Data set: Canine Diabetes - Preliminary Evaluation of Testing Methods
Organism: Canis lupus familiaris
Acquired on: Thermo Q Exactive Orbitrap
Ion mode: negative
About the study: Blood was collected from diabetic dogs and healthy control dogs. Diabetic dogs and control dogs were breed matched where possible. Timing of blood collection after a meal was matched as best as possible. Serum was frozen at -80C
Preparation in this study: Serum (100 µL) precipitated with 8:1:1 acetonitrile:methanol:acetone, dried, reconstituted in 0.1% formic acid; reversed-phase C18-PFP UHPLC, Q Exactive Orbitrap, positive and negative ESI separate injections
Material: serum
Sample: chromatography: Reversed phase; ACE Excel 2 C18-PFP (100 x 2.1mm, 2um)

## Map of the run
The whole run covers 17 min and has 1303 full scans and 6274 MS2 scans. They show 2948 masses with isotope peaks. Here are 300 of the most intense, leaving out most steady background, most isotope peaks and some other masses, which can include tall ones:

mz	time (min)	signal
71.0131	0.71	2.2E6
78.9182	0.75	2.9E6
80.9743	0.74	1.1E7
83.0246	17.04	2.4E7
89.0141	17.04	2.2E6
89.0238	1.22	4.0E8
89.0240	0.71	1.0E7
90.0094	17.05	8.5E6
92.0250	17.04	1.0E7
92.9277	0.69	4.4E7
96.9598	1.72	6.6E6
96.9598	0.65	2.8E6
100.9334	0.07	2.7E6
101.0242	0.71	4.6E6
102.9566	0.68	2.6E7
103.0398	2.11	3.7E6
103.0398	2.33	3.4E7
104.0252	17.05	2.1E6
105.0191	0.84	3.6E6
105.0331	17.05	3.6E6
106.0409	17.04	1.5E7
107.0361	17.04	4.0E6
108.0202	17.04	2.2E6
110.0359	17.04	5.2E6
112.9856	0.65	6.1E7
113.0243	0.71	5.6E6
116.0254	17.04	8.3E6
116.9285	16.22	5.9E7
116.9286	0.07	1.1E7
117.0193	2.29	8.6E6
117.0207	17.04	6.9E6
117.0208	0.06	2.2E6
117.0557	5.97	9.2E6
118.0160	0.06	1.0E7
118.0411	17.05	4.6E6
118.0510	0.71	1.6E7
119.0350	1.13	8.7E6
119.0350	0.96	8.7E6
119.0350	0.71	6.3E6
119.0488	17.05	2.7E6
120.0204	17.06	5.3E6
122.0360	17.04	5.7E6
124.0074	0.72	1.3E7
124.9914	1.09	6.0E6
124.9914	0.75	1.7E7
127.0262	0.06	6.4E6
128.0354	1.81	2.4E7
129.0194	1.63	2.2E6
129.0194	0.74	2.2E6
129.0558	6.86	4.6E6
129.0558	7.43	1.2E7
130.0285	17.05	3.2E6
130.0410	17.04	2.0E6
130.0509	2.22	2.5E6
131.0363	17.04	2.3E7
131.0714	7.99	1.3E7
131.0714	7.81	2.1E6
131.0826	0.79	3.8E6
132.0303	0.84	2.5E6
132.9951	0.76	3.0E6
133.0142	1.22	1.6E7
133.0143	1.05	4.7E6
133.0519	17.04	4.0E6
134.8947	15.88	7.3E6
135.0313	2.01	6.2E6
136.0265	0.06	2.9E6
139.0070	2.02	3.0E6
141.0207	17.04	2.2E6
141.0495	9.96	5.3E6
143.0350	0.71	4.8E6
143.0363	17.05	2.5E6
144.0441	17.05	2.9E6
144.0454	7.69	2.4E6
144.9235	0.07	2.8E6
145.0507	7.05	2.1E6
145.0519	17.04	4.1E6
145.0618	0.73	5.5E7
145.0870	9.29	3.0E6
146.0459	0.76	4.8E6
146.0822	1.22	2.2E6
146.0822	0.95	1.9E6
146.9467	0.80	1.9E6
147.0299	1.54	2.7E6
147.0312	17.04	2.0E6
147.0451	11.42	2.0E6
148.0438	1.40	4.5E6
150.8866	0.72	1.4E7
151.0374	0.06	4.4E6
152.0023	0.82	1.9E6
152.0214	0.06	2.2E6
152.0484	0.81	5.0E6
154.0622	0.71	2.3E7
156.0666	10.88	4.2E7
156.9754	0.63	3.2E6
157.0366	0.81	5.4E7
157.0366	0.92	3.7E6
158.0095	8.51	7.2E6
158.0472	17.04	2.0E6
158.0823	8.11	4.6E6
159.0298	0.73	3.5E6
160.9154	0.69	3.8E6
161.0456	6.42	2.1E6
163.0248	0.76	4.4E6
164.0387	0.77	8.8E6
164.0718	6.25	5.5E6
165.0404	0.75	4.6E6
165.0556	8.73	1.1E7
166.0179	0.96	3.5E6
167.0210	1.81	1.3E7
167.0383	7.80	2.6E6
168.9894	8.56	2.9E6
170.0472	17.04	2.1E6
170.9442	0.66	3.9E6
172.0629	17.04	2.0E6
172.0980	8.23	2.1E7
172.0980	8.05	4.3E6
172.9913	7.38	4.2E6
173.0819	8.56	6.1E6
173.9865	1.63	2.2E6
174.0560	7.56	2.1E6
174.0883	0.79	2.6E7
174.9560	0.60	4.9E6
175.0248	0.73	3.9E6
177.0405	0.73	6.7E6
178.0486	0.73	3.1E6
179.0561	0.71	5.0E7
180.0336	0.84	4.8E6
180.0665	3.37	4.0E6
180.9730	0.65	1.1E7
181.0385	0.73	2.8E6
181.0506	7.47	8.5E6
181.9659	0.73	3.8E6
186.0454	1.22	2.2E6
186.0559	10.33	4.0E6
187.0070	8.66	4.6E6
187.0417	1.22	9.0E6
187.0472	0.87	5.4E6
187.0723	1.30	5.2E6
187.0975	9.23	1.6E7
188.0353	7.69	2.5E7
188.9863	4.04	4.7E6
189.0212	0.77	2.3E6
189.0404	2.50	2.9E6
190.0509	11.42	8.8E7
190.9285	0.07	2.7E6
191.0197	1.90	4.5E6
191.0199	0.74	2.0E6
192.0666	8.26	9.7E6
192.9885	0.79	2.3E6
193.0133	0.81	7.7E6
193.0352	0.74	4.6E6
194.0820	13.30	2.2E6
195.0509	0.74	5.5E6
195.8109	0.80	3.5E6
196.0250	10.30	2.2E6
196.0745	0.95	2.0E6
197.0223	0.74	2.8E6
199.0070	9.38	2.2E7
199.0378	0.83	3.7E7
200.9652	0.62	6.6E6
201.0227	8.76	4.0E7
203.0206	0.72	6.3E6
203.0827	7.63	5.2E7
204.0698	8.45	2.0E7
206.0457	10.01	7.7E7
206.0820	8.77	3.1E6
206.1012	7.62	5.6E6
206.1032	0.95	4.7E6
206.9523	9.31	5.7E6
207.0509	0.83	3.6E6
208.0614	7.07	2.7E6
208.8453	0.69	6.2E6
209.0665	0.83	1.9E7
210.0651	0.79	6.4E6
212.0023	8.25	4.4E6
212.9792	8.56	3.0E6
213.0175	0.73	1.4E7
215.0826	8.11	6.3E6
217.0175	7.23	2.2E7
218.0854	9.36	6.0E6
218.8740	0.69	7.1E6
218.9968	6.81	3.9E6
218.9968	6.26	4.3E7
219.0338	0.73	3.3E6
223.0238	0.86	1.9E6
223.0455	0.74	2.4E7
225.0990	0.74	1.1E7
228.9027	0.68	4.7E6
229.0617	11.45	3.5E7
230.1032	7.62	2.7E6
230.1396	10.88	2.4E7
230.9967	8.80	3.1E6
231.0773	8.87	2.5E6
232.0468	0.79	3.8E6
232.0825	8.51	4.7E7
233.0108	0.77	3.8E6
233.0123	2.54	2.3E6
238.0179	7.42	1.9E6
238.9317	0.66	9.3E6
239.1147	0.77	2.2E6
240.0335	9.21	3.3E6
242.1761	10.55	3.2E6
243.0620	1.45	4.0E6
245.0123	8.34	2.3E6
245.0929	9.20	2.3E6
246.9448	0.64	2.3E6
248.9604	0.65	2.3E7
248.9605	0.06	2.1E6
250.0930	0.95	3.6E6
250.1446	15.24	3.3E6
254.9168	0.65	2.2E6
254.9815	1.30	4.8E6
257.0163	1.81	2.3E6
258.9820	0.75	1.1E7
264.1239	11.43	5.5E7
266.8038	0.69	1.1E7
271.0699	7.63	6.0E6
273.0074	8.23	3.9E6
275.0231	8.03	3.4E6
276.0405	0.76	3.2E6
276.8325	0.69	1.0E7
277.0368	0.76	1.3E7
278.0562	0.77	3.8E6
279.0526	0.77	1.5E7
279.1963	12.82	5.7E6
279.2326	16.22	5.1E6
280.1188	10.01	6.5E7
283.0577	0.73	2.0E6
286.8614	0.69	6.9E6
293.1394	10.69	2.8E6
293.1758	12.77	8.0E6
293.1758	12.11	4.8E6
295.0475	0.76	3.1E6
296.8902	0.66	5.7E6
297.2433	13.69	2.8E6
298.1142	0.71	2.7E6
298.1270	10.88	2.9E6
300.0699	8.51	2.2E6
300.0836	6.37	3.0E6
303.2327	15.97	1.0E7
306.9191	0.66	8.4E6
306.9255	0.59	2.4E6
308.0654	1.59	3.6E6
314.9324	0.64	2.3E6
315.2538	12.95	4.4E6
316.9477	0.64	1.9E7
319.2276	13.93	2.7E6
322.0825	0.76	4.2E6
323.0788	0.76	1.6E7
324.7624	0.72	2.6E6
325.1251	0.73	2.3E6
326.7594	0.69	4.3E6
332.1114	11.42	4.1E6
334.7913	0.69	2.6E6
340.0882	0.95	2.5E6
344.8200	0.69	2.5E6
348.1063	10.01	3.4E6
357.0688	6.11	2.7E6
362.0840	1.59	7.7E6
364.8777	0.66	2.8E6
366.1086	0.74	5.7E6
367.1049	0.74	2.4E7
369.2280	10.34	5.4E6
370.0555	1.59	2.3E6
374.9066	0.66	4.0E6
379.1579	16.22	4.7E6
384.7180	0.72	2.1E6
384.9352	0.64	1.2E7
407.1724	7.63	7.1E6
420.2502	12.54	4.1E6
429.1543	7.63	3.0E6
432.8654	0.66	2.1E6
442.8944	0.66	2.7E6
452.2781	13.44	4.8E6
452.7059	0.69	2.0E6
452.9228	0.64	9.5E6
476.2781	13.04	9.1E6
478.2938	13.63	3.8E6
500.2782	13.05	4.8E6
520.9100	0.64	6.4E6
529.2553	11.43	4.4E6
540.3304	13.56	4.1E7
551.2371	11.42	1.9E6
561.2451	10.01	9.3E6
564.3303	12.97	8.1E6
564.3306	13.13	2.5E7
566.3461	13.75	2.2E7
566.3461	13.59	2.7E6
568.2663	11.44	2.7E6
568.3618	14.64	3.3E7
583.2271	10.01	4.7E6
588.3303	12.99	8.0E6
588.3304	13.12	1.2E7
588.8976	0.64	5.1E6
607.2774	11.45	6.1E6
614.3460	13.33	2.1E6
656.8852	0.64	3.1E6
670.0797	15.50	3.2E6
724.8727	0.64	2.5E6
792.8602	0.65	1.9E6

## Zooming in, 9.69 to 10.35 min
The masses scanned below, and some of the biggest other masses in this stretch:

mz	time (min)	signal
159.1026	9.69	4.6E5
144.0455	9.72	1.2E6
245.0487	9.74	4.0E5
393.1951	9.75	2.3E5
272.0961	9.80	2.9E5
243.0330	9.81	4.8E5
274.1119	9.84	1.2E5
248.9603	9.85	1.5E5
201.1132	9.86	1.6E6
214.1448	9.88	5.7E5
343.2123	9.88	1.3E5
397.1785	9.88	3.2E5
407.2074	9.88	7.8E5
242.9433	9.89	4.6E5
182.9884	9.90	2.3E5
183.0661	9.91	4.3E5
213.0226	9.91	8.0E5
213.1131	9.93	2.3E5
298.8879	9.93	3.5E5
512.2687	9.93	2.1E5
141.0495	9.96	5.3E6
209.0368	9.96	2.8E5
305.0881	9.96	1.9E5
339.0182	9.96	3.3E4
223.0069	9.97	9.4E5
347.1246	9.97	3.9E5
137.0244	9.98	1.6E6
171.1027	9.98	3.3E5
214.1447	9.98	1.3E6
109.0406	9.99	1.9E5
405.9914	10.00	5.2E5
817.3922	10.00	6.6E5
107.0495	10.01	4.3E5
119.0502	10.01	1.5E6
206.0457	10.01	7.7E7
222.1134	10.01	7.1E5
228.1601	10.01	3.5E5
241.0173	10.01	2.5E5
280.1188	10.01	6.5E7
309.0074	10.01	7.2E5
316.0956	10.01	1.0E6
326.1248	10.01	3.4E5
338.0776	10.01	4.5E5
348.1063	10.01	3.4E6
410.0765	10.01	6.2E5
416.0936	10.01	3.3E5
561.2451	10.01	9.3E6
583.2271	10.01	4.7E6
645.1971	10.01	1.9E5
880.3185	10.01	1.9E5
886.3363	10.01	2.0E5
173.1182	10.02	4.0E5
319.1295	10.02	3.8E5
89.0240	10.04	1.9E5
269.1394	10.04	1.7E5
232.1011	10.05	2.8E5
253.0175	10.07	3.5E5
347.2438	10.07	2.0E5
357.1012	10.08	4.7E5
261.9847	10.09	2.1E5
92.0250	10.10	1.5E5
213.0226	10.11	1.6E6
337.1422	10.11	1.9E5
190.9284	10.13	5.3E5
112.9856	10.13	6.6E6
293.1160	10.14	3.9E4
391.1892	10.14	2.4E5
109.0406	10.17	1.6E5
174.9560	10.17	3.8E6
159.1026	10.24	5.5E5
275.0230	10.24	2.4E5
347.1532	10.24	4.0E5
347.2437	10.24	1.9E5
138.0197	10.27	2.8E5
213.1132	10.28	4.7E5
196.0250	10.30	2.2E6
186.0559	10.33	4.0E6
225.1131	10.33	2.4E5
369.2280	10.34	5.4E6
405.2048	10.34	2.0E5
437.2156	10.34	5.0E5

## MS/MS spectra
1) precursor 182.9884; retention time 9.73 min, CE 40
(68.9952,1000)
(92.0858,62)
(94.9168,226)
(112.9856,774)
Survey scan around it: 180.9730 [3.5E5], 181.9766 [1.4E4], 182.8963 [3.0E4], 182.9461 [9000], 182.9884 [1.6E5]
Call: The ion is C3HF6O2-. Likely class: Organooxygen compounds.
Assigned peaks:
  m/z 68.9952 CF3-
  m/z 112.9856 C2F3O2-

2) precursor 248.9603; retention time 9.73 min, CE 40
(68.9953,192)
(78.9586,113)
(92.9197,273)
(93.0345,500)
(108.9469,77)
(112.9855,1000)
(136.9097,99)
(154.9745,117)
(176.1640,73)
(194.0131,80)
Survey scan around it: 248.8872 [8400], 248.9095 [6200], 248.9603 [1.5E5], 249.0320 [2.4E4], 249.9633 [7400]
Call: Reads as inorganic or metal-containing ion. A better scan would help confirm this.

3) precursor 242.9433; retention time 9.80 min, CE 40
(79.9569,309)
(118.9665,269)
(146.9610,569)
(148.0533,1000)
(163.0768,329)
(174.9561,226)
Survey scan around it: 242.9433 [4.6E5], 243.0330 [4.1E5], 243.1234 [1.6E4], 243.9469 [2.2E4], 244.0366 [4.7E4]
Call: Reads as inorganic or metal-containing ion. A better scan would help confirm this.

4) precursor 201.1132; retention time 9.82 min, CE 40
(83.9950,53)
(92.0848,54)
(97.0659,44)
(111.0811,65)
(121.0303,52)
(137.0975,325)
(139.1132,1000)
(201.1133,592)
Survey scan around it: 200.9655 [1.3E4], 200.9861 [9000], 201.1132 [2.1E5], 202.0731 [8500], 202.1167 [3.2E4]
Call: Ion C10H17O4-, likely [M-H]- of C10H18O4; structure open.
Assigned peaks:
  m/z 97.0659 C6H9O-
  m/z 111.0811 C7H11O-
  m/z 121.0303 C7H5O2-
  m/z 137.0975 C9H13O-
  m/z 139.1132 C9H15O-
  m/z 201.1133 C10H17O4- (precursor)

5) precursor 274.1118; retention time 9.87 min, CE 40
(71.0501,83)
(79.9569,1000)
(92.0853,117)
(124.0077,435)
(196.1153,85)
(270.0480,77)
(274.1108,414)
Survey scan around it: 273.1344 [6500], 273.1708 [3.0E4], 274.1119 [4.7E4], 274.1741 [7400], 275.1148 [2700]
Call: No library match. Tentative formulas, best first: C12H20NO4S-, score 0.72. The first would be C12H21NO4S as [M-H]-. Under C12H20NO4S-: assigned ions: 124.0077 C2H6NO3S-, 71.0501 C4H7O-.

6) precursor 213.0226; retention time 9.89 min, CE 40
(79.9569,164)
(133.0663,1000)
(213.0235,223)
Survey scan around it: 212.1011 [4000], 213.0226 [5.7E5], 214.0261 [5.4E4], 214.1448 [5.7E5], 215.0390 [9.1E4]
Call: Ion C9H9O4S-, likely [M-H]- of C9H10O4S; structure open. Likely class: Organic sulfuric acids and derivatives.
Possible structures for C9H10O4S [M-H]- (probability):
  (4-prop-1-enylphenyl) hydrogen sulfate, CC=Cc1ccc(OS(=O)(=O)O)cc1 (in silico) 0.13
  none of these 0.87
Assigned peaks:
  m/z 133.0663 C9H9O-
  m/z 213.0235 C9H9O4S- (precursor)

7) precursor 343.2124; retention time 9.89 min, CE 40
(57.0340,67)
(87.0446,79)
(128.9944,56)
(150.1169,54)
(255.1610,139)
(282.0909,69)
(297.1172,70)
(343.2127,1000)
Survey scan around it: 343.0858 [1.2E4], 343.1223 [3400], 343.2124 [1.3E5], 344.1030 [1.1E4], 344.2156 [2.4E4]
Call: The ion is C18H31O6-.
Assigned peaks:
  m/z 57.0340 C3H5O-
  m/z 87.0446 C4H7O2-
  m/z 255.1610 C14H23O4-
  m/z 343.2127 C18H31O6- (precursor)

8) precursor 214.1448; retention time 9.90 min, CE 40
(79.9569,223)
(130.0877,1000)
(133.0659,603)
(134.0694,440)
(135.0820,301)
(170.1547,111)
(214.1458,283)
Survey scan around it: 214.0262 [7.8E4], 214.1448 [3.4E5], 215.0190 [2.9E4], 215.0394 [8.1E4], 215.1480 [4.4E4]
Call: Ion C11H20NO3-, likely [M-H]- of C11H21NO3; structure open. Likely class: Carboxylic acids and derivatives.
Assigned peaks:
  m/z 130.0877 C6H12NO2-
  m/z 133.0659 C9H9O-
  m/z 135.0820 C9H11O-
  m/z 170.1547 C10H20NO-
  m/z 214.1458 C11H20NO3- (precursor)

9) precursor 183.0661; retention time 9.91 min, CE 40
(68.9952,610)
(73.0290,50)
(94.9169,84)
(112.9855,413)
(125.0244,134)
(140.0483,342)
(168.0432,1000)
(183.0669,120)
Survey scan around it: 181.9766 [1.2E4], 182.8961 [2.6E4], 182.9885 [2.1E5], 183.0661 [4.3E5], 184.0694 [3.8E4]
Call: Ion C9H11O4-, likely [M-H]- of C9H12O4; structure open. Likely class: Organooxygen compounds.
Possible structures for C9H12O4 [M-H]- (probability):
  COC1=C(O)C(=O)C(C)C(C)C1=O (in silico) 0.05
  2,3-dimethoxy-5-methylcyclohex-2-ene-1,4-dione, COC1=C(OC)C(=O)C(C)CC1=O 0.04
  COC1=C(O)C(=O)CC(C)(C)C1=O (in silico) 0.03
  none of these 0.88
Assigned peaks:
  m/z 73.0290 C3H5O2-
  m/z 125.0244 C6H5O3-
  m/z 140.0483 C7H8O3-•
  m/z 168.0432 C8H8O4-•
  m/z 183.0669 C9H11O4- (precursor)

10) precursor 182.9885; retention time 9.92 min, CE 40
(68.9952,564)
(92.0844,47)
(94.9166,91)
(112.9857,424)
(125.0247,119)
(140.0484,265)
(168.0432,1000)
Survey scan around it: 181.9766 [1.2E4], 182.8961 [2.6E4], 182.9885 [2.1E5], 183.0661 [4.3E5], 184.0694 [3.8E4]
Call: Best ion formula, uncertain: C3HF6O2-. Much of the strong signal is not assigned to this ion. The spectrum may be mixed.

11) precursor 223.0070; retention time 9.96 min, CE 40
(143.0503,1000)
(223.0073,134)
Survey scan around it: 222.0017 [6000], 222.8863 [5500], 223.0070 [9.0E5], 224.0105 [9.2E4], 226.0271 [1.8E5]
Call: Ion C10H7O4S-, likely [M-H]- of C10H8O4S; structure open. Likely class: Naphthalenes.
Possible structures for C10H8O4S [M-H]- (probability):
  2-naphthyl sulfate, O=S(=O)(O)Oc1ccc2ccccc2c1 0.19
  naphthalen-1-yl hydrogen sulfate, O=S(=O)(O)Oc1cccc2ccccc12 0.09
  none of these 0.72
Assigned peaks:
  m/z 143.0503 C10H7O-
  m/z 223.0073 C10H7O4S- (precursor)

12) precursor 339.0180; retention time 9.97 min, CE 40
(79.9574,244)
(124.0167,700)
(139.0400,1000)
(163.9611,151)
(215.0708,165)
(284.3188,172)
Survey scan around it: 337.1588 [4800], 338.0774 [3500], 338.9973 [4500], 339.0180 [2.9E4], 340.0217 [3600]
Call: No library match. Tentative formulas, best first: C14H11O8S-, score 0.36.

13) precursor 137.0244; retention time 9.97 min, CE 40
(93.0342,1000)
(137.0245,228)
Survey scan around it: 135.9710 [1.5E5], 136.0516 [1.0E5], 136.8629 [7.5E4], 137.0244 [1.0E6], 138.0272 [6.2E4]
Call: Ion C7H5O3-, likely [M-H]- of C7H6O3; structure open.
Possible structures for C7H6O3 [M-H]- (probability):
  Salicylic acid, O=C(O)c1ccccc1O 0.18
  4-Hydroxybenzoic acid, O=C(O)c1ccc(O)cc1 0.18
  3-hydroxybenzoic acid, O=C(O)c1cccc(O)c1 0.05
  none of these 0.59
Assigned peaks:
  m/z 93.0342 C6H5O-
  m/z 137.0245 C7H5O3- (precursor)

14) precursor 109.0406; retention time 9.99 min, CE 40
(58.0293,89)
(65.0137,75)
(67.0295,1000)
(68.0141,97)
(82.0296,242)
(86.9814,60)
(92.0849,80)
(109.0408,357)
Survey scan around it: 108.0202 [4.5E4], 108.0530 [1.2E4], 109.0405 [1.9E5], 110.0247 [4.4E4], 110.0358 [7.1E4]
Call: Ion C5H5N2O-, likely [M-H]- of C5H6N2O; structure open.
Possible structures for C5H6N2O [M-H]- (probability):
  N-[(Z)-2-cyanoethenyl]acetamide, CC(=O)NC=CC#N 0.43
  N-(1-cyanoethenyl)acetamide, C=C(C#N)NC(C)=O 0.08
  none of these 0.49
Assigned peaks:
  m/z 65.0137 C3HN2-
  m/z 67.0295 C3H3N2-
  m/z 68.0141 C3H2NO-
  m/z 82.0296 C4H4NO-
  m/z 109.0408 C5H5N2O- (precursor)

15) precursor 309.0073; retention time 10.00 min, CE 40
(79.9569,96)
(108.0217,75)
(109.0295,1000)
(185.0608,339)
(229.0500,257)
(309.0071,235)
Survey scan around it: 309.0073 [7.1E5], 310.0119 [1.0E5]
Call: Ion C13H9O7S-, likely [M-H]- of C13H10O7S; structure open.
Possible structures for C13H10O7S [M-H]- (probability):
  3-(2-sulfooxyphenoxy)benzoic acid, O=C(O)c1cccc(Oc2ccccc2OS(=O)(=O)O)c1 0.28
  [2-hydroxy-3-(phenoxycarbonyl)phenyl]oxidanesulfonic acid, O=C(Oc1ccccc1)c1cccc(OS(=O)(=O)O)c1O 0.05
  3-(4-sulfooxyphenoxy)benzoic acid, O=C(O)c1cccc(Oc2ccc(OS(=O)(=O)O)cc2)c1 0.03
  none of these 0.64
Assigned peaks:
  m/z 109.0295 C6H5O2-
  m/z 185.0608 C12H9O2-
  m/z 229.0500 C13H9O4-
  m/z 309.0071 C13H9O7S- (precursor)

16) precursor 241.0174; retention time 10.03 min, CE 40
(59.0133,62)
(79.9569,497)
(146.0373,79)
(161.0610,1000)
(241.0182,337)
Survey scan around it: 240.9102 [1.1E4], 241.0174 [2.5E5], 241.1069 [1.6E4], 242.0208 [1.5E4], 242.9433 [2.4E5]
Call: Ion C10H9O5S-, likely [M-H]- of C10H10O5S; structure open.
Assigned peaks:
  m/z 59.0133 C2H3O2-
  m/z 161.0610 C10H9O2-
  m/z 241.0182 C10H9O5S- (precursor)

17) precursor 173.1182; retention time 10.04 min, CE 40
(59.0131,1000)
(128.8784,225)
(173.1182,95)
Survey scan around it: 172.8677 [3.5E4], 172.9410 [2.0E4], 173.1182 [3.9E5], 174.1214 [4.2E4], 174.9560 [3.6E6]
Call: The ion is C9H17O3-.
Assigned peaks:
  m/z 59.0131 C2H3O2-
  m/z 173.1182 C9H17O3- (precursor)

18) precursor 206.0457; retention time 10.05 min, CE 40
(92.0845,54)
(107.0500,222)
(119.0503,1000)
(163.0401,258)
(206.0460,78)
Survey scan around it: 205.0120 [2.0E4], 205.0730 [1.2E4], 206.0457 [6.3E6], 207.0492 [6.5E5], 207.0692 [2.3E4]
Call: The ion is C10H8NO4-.
Assigned peaks:
  m/z 107.0500 C7H7O-
  m/z 119.0503 C8H7O-
  m/z 163.0401 C9H7O3-
  m/z 206.0460 C10H8NO4- (precursor)

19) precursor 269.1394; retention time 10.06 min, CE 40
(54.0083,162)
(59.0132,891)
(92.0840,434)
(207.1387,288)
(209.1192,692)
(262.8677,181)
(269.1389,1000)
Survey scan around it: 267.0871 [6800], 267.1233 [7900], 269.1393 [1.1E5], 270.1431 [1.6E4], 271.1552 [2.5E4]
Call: The ion is C14H21O5-.
Assigned peaks:
  m/z 59.0132 C2H3O2-
  m/z 207.1387 C13H19O2-
  m/z 209.1192 C12H17O3-
  m/z 269.1389 C14H21O5- (precursor)

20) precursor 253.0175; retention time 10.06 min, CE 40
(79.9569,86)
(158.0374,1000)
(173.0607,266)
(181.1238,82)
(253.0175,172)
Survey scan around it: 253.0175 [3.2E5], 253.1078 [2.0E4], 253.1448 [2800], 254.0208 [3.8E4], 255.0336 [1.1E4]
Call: Ion C11H9O5S-, likely [M-H]- of C11H10O5S; structure open. Likely class: Naphthalenes.
Assigned peaks:
  m/z 158.0374 C10H6O2-•
  m/z 173.0607 C11H9O2-
  m/z 253.0175 C11H9O5S- (precursor)

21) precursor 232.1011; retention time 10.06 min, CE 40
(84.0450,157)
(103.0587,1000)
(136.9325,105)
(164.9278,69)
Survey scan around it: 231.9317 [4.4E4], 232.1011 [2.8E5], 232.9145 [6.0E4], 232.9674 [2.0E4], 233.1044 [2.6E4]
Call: Ion C10H18NO3S-, likely [M-H]- of C10H19NO3S; structure open.
Possible structures for C10H19NO3S [M-H]- (probability):
  2-acetamido-3-(3-methylbutylsulfanyl)propanoic acid, CC(=O)NC(CSCCC(C)C)C(=O)O 0.05
  2-acetamido-3-(2-methylbutylsulfanyl)propanoic acid, CCC(C)CSCC(NC(C)=O)C(=O)O 0.04
  2-acetamido-3-pentylsulfanylpropanoic acid, CCCCCSCC(NC(C)=O)C(=O)O 0.03
  none of these 0.88
Assigned peaks:
  m/z 84.0450 C4H6NO-
  m/z 103.0587 C5H11S-

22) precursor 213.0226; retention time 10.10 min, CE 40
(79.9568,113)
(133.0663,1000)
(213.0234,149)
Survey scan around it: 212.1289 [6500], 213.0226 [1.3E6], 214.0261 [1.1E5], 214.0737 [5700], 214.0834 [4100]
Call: Ion C9H9O4S-, likely [M-H]- of C9H10O4S; structure open. Likely class: Organic sulfuric acids and derivatives.
Possible structures for C9H10O4S [M-H]- (probability):
  (4-prop-1-enylphenyl) hydrogen sulfate, CC=Cc1ccc(OS(=O)(=O)O)cc1 (in silico) 0.13
  none of these 0.87
Assigned peaks:
  m/z 133.0663 C9H9O-
  m/z 213.0234 C9H9O4S- (precursor)

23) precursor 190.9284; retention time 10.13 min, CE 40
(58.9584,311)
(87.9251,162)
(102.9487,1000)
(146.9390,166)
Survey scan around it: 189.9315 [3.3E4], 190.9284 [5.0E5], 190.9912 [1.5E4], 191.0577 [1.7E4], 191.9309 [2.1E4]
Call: Reads as inorganic or metal-containing ion.

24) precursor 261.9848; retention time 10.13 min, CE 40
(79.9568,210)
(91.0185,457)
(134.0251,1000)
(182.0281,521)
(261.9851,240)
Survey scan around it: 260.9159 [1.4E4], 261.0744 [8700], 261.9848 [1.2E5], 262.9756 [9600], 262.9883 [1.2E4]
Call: Ion C8H8NO5S2-, likely [M-H]- of C8H9NO5S2; structure open. Likely class: Organic sulfuric acids and derivatives.
Possible structures for C8H9NO5S2 [M-H]- (probability):
  CSC(=N)c1ccc(OS(=O)(=O)O)cc1O (in silico) 0.15
  none of these 0.85
Assigned peaks:
  m/z 134.0251 C7H4NO2-
  m/z 182.0281 C8H8NO2S-
  m/z 261.9851 C8H8NO5S2- (precursor)

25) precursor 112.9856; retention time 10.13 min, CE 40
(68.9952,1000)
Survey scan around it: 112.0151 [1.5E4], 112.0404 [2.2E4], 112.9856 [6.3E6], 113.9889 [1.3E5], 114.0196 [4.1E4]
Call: [M-H]- of C2HF3O2, probably Trifluoroacetic acid, O=C(O)C(F)(F)F.
Possible structures for C2HF3O2 [M-H]- (probability):
  Trifluoroacetic acid, O=C(O)C(F)(F)F 0.81
  none of these 0.19
Assigned peaks:
  m/z 68.9952 CF3-

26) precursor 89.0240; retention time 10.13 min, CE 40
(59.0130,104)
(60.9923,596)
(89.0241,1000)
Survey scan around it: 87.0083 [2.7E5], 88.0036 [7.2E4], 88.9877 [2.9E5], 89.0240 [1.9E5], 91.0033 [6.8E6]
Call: Ion C3H5O3-, likely [M-H]- of C3H6O3; structure open. A better scan would help confirm this. The spectrum may be mixed.
Possible structures for C3H6O3 [M-H]- (probability):
  Lactic acid, CC(O)C(=O)O 0.32
  Dihydroxyacetone, O=C(CO)CO 0.13
  oxetane-2,2-diol, OC1(O)CCO1 0.08
  3-hydroxypropionic acid, O=C(O)CCO 0.06
  prop-2-ene-1,1,1-triol, C=CC(O)(O)O 0.05
  none of these 0.36
Assigned peaks:
  m/z 59.0130 C2H3O2-
  m/z 60.9923 CHO3-
  m/z 89.0241 C3H5O3- (precursor)

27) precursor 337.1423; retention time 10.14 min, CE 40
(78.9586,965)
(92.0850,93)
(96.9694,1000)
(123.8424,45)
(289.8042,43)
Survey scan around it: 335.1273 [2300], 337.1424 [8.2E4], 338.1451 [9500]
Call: Best ion formula, uncertain: C14H26O7P-.
Assigned peaks:
  m/z 78.9586 O3P-
  m/z 96.9694 H2O4P-

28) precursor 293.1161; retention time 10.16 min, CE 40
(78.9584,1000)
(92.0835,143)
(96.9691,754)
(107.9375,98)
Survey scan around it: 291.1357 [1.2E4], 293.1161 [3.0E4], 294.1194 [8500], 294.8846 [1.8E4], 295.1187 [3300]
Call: Ion C12H22O6P-, likely [M-H]- of C12H23O6P; structure open.
Assigned peaks:
  m/z 78.9584 O3P-
  m/z 96.9691 H2O4P-

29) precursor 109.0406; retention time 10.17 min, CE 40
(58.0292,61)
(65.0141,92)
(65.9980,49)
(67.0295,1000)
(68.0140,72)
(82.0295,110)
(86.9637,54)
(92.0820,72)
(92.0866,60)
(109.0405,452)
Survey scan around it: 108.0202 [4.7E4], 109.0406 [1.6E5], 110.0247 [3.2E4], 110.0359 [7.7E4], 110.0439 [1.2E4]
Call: Ion C5H5N2O-, likely [M-H]- of C5H6N2O; structure open.
Possible structures for C5H6N2O [M-H]- (probability):
  N-[(Z)-2-cyanoethenyl]acetamide, CC(=O)NC=CC#N 0.43
  N-(1-cyanoethenyl)acetamide, C=C(C#N)NC(C)=O 0.08
  none of these 0.49
Assigned peaks:
  m/z 65.0141 C3HN2-
  m/z 65.9980 C3NO-
  m/z 67.0295 C3H3N2-
  m/z 68.0140 C3H2NO-
  m/z 82.0295 C4H4NO-
  m/z 109.0405 C5H5N2O- (precursor)

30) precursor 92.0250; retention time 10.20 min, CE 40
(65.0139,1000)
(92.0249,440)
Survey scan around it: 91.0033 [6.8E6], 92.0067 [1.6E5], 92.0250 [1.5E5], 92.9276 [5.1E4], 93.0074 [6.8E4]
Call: Ion C4H2N3-, likely [M-H]- of C4H3N3; structure open.
Assigned peaks:
  m/z 65.0139 C3HN2-
  m/z 92.0249 C4H2N3- (precursor)

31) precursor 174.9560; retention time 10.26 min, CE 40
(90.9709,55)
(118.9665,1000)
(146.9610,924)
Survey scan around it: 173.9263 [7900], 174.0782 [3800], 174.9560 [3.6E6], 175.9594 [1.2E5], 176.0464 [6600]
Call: Probably not a sample metabolite as such: calcium adduct ion, CaC3H3O6-.

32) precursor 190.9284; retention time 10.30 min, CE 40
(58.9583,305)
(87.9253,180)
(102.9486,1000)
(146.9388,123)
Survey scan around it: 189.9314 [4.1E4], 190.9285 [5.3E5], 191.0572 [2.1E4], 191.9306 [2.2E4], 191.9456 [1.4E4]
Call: Reads as inorganic or metal-containing ion.

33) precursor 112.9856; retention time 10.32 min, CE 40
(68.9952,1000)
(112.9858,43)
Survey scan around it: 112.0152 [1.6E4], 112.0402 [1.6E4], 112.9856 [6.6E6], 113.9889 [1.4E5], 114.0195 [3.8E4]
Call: [M-H]- of C2HF3O2, probably Trifluoroacetic acid, O=C(O)C(F)(F)F. A better scan would help confirm this.
Possible structures for C2HF3O2 [M-H]- (probability):
  Trifluoroacetic acid, O=C(O)C(F)(F)F 0.77
  none of these 0.23
Assigned peaks:
  m/z 68.9952 CF3-
  m/z 112.9858 C2F3O2- (precursor)

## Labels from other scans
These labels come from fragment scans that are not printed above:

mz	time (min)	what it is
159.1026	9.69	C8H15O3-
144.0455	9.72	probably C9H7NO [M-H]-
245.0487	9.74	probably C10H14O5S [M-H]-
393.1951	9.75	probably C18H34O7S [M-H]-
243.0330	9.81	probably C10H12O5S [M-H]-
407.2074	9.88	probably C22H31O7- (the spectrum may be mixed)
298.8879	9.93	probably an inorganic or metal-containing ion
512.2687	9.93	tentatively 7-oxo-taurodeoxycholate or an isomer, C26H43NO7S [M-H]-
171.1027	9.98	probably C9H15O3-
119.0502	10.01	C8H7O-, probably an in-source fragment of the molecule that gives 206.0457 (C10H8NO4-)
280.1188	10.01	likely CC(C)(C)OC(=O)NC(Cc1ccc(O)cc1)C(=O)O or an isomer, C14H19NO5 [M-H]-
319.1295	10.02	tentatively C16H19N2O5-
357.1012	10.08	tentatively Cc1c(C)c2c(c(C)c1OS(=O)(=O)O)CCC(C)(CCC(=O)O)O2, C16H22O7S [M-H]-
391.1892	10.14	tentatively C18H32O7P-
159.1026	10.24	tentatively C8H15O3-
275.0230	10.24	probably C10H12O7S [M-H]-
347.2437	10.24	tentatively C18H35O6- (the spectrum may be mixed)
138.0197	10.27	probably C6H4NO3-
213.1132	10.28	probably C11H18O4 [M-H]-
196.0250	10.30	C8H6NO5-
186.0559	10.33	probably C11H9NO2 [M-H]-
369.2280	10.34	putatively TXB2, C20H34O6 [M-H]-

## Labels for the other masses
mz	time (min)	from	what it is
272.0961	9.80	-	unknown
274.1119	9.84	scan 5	unknown
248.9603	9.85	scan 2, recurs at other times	probably an inorganic or metal-containing ion (perhaps background, or a peak's tail)
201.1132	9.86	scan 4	probably C10H18O4 [M-H]-
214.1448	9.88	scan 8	probably C11H21NO3 [M-H]-
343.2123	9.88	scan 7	C18H31O6-
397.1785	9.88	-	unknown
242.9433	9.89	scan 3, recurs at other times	probably an inorganic or metal-containing ion (perhaps background, or a peak's tail)
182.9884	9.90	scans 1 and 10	C3HF6O2-
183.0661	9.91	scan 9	probably C9H12O4 [M-H]-
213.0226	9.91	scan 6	probably C9H10O4S [M-H]-
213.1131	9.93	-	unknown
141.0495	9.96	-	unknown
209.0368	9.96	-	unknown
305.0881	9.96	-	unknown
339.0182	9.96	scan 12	unknown
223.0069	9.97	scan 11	probably C10H8O4S [M-H]-
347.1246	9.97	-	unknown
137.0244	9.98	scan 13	probably C7H6O3 [M-H]-
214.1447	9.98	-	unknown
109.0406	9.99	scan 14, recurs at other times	probably C5H6N2O [M-H]- (perhaps background, or a peak's tail)
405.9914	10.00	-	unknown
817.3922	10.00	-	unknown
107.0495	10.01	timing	probably an in-source fragment of the molecule that gives 206.0457 (C10H8NO4-)
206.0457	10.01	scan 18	C10H8NO4-
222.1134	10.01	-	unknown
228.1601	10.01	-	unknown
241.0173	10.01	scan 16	probably C10H10O5S [M-H]-
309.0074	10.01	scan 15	probably C13H10O7S [M-H]-
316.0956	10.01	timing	probably [M+Cl]- of the molecule that gives 280.1188 (likely CC(C)(C)OC(=O)NC(Cc1ccc(O)cc1)C(=O)O or an isomer)
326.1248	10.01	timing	probably [M+HCOO]- of the molecule that gives 280.1188 (likely CC(C)(C)OC(=O)NC(Cc1ccc(O)cc1)C(=O)O or an isomer)
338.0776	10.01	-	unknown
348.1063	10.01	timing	probably [M-H+HCOONa]- of the molecule that gives 280.1188 (likely CC(C)(C)OC(=O)NC(Cc1ccc(O)cc1)C(=O)O or an isomer)
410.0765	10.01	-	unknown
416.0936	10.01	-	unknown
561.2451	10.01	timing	probably [2M-H]- of the molecule that gives 280.1188 (likely CC(C)(C)OC(=O)NC(Cc1ccc(O)cc1)C(=O)O or an isomer)
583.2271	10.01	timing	probably [2M+Na-2H]- of the molecule that gives 280.1188 (likely CC(C)(C)OC(=O)NC(Cc1ccc(O)cc1)C(=O)O or an isomer)
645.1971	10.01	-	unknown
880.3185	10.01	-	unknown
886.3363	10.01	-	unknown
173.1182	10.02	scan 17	C9H17O3-
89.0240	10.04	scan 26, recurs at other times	probably C3H6O3 [M-H]- (the spectrum may be mixed) (perhaps background, or a peak's tail)
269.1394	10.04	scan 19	C14H21O5-
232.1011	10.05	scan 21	probably C10H19NO3S [M-H]-
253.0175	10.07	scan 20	probably C11H10O5S [M-H]-
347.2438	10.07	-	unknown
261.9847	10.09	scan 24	probably C8H9NO5S2 [M-H]-
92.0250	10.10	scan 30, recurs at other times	probably C4H3N3 [M-H]- (perhaps background, or a peak's tail)
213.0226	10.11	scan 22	probably C9H10O4S [M-H]-
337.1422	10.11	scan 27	tentatively C14H26O7P-
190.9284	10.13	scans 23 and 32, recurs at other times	probably an inorganic or metal-containing ion (perhaps background, or a peak's tail)
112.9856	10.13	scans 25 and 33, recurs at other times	likely Trifluoroacetic acid, C2HF3O2 [M-H]-, usually a lab contaminant (perhaps background, or a peak's tail)
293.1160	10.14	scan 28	probably C12H23O6P [M-H]-
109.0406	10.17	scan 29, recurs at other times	probably C5H6N2O [M-H]- (perhaps background, or a peak's tail)
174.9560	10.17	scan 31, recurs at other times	probably a calcium adduct ion (perhaps background, or a peak's tail)
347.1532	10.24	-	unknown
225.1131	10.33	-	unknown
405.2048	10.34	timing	probably [M+Cl]- of the molecule that gives 369.2280 (putatively TXB2)
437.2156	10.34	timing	probably [M-H+HCOONa]- of the molecule that gives 369.2280 (putatively TXB2)

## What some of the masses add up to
- At 10.01 min, 6 masses probably come from one molecule, likely CC(C)(C)OC(=O)NC(Cc1ccc(O)cc1)C(=O)O or an isomer (C14H19NO5): 280.1188 [M-H]-, 326.1248 [M+HCOO]-, 316.0956 [M+Cl]-, 348.1063 [M-H+HCOONa]-, 561.2451 [2M-H]- and 583.2271 [2M+Na-2H]-.
- At 10.34 min, 3 masses probably come from one molecule, putatively TXB2 (C20H34O6): 369.2280 [M-H]-, 405.2048 [M+Cl]- and 437.2156 [M-H+HCOONa]-.